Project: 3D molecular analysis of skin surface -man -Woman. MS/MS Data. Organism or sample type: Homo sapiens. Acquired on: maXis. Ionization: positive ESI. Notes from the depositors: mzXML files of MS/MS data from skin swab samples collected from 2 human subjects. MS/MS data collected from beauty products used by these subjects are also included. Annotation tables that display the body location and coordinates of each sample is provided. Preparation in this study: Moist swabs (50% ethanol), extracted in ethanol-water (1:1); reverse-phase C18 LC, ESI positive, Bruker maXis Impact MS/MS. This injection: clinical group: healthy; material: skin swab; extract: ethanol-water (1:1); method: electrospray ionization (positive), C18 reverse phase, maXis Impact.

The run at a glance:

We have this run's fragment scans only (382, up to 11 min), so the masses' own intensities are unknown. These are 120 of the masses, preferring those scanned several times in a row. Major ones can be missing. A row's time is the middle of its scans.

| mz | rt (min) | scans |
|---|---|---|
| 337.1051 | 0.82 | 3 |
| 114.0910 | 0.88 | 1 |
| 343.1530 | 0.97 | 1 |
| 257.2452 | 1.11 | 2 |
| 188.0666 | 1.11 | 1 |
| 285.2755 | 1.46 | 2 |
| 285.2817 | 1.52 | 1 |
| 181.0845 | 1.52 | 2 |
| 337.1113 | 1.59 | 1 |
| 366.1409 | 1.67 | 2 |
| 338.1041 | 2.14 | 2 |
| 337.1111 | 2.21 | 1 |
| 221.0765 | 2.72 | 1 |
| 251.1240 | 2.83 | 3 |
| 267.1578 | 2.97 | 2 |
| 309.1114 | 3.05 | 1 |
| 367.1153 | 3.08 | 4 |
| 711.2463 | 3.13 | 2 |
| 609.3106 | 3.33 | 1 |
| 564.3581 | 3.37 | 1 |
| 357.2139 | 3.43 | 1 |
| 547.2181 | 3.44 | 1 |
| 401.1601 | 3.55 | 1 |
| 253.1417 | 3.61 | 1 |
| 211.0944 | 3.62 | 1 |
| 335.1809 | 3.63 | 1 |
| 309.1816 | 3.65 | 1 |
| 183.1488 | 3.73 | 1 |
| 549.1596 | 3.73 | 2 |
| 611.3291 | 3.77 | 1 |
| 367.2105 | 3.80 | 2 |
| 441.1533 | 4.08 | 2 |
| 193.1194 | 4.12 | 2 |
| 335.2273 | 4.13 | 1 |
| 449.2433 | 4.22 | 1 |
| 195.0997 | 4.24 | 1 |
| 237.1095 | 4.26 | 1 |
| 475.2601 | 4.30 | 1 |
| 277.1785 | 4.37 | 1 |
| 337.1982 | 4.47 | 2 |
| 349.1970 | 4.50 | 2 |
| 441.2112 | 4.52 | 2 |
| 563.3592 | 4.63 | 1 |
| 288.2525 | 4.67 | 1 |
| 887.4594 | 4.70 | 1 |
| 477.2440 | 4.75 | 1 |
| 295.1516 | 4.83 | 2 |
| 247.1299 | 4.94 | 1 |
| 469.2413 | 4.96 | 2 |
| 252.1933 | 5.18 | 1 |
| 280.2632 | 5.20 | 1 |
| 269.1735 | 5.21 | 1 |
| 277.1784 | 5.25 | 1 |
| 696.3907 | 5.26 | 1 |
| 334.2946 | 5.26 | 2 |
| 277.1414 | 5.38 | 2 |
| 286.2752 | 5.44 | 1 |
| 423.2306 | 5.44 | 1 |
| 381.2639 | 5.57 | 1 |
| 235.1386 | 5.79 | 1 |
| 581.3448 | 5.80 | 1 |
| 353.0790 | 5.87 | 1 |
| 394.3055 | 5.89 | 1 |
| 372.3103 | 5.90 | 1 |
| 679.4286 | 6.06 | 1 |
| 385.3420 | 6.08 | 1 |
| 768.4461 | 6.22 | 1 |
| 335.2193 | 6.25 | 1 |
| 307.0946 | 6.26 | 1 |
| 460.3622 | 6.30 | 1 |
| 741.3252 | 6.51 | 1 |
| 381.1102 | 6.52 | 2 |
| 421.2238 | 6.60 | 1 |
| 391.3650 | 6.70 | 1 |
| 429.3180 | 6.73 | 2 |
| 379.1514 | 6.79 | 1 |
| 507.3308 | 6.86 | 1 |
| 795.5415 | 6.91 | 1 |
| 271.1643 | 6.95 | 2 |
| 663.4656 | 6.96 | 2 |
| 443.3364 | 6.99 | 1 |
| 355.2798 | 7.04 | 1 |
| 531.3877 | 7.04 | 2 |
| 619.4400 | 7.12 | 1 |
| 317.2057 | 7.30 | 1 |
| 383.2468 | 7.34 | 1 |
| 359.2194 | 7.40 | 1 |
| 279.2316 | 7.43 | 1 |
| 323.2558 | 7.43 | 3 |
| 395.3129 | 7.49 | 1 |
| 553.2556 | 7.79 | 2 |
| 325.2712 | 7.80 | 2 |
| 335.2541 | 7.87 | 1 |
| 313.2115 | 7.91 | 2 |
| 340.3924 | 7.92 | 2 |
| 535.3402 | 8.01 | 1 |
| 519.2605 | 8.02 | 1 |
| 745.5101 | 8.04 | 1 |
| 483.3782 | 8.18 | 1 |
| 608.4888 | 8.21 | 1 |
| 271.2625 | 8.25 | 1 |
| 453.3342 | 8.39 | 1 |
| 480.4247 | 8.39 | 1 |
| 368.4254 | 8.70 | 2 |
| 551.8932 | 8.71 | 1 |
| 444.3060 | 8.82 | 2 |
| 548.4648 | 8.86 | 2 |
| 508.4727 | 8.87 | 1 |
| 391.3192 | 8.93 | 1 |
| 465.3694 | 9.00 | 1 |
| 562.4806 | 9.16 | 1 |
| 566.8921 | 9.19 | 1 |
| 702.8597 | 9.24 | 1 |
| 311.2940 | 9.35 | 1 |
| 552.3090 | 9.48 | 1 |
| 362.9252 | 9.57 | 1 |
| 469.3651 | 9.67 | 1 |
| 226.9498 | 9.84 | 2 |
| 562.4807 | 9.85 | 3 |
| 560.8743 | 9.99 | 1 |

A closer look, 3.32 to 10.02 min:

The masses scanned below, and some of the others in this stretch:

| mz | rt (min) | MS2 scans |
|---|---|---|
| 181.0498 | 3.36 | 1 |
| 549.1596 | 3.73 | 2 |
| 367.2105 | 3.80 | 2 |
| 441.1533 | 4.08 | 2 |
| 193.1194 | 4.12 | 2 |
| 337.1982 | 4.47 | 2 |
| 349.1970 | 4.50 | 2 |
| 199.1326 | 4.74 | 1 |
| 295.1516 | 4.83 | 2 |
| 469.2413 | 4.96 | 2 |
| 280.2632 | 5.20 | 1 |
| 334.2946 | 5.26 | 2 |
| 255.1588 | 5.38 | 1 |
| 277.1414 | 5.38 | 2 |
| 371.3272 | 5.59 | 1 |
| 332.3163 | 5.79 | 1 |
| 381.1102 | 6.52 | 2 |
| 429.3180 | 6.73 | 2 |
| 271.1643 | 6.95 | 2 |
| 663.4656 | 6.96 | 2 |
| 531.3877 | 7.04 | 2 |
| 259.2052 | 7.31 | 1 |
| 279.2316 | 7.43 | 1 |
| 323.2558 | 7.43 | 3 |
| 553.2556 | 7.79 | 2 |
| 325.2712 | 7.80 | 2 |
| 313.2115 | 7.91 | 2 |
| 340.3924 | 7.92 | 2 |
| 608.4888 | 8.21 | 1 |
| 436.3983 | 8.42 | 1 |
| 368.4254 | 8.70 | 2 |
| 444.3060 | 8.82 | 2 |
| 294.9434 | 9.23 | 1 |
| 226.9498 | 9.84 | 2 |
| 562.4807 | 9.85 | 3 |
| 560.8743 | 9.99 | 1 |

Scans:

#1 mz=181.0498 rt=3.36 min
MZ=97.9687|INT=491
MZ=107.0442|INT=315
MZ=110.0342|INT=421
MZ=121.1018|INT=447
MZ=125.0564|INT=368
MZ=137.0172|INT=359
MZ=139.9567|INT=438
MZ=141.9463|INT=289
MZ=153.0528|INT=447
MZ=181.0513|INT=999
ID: Best ion formula, uncertain: C9H9O4+. The call may need more than this one scan. Much of the strong signal is not assigned to this ion.

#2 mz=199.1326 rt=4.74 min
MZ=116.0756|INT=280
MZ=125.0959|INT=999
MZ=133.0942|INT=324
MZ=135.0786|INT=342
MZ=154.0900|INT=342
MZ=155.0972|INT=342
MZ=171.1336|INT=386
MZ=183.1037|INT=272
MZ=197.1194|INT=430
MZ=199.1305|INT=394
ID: Best ion formula, uncertain: C11H19O3+. This ion alone may not settle the call. Much of the strong signal is not assigned to this ion.

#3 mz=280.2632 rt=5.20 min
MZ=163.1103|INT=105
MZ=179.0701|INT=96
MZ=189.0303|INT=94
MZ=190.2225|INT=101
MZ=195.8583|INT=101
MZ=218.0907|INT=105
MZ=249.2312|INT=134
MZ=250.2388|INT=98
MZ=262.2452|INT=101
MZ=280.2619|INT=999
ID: Ion formula C18H34NO+; adduct and structure open. This ion alone may not settle the call.

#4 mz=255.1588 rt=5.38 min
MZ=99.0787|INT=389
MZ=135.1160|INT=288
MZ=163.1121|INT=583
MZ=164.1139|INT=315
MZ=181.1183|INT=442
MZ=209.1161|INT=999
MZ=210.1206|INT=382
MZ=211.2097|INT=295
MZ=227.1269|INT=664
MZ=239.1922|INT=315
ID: Best ion formula, uncertain: C14H23O4+. Much of the strong signal is not assigned to this ion.

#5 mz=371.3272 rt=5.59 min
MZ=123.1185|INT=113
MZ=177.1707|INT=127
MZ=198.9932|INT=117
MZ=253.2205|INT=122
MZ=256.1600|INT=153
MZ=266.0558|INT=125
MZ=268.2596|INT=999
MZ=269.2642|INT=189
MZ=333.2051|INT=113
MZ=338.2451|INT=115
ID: Best ion formula, uncertain: C21H43N2O3+. A better scan would help confirm this. Much of the strong signal is not assigned to this ion.

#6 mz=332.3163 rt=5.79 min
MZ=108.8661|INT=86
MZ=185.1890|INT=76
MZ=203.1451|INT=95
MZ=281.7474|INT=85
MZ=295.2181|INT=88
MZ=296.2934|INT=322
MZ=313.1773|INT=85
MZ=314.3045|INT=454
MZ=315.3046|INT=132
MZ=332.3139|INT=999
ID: Best ion formula, uncertain: C19H42NO3+.

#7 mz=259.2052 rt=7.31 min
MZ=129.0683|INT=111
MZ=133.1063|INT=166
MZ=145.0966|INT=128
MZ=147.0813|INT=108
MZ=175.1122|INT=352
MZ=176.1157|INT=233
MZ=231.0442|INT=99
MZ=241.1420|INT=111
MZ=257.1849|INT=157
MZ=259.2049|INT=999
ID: Tentatively Tonalide, CC(=O)c1cc2c(cc1C)C(C)(C)C(C)CC2(C)C or a related isomer (C18H26O, [M+H]+).

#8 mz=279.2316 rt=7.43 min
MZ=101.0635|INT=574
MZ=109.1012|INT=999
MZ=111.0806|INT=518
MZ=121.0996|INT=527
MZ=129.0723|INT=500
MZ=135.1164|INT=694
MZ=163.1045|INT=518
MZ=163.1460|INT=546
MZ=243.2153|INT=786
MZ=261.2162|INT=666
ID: Ion formula C18H31O2+; adduct and structure open. Much of the strong signal is not assigned to this ion.

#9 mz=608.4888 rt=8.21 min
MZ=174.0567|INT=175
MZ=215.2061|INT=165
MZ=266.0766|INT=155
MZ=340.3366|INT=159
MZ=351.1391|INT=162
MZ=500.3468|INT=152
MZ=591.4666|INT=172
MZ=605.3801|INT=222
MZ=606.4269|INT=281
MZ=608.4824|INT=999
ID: Best ion formula, uncertain: C34H67NNaO6+. This ion alone may not settle the call.

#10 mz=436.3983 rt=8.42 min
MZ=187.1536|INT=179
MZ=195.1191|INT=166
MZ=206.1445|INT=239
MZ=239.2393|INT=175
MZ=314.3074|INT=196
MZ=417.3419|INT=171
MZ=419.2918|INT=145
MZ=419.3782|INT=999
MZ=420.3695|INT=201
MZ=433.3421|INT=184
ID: Best ion formula, uncertain: C24H54NO5+. A better scan would help confirm this.

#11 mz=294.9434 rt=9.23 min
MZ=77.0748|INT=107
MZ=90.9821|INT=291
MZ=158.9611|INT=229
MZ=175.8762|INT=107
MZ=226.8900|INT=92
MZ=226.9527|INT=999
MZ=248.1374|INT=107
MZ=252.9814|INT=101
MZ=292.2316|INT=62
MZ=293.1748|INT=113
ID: Likely inorganic or metal-containing ion.

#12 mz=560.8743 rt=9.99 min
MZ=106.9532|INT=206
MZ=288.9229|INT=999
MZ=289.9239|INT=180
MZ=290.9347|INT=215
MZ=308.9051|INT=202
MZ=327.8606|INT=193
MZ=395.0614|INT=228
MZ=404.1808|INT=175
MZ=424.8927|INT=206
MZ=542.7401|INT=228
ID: Likely inorganic or metal-containing ion.

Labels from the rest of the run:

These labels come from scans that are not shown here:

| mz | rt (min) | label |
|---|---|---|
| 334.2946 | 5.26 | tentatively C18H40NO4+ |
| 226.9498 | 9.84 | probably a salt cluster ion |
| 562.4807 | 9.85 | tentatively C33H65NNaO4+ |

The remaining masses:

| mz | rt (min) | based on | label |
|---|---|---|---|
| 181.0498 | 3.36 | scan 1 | tentatively C9H9O4+ (the spectrum may be mixed) |
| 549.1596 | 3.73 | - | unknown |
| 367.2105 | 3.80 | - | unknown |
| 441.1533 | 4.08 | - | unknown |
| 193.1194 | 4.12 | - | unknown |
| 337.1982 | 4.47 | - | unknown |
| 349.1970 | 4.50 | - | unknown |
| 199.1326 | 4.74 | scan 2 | tentatively C11H19O3+ (the spectrum may be mixed) |
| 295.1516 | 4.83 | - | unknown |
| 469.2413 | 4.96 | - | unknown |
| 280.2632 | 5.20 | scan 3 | probably C18H34NO+ |
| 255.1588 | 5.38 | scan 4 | tentatively C14H23O4+ (the spectrum may be mixed) |
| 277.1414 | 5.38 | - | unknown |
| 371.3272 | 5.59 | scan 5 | tentatively C21H43N2O3+ (the spectrum may be mixed) |
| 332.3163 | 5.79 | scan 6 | tentatively C19H42NO3+ |
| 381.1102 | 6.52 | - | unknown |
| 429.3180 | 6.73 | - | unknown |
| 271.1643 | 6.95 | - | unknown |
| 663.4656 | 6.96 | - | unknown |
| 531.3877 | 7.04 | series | likely a PEG-type polymer or detergent, in a series 44.026 Da apart in neutral mass |
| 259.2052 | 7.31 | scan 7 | tentatively Tonalide or an isomer, C18H26O [M+H]+ |
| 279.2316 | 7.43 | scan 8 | probably C18H31O2+ (the spectrum may be mixed) |
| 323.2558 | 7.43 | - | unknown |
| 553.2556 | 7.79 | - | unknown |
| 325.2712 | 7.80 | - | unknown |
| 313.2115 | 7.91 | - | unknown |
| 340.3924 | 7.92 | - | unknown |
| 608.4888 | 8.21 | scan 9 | tentatively C34H67NNaO6+ |
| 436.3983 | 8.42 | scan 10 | tentatively C24H54NO5+ |
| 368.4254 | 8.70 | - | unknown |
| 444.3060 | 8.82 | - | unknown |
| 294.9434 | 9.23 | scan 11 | probably an inorganic or metal-containing ion |
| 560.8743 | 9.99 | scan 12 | probably an inorganic or metal-containing ion |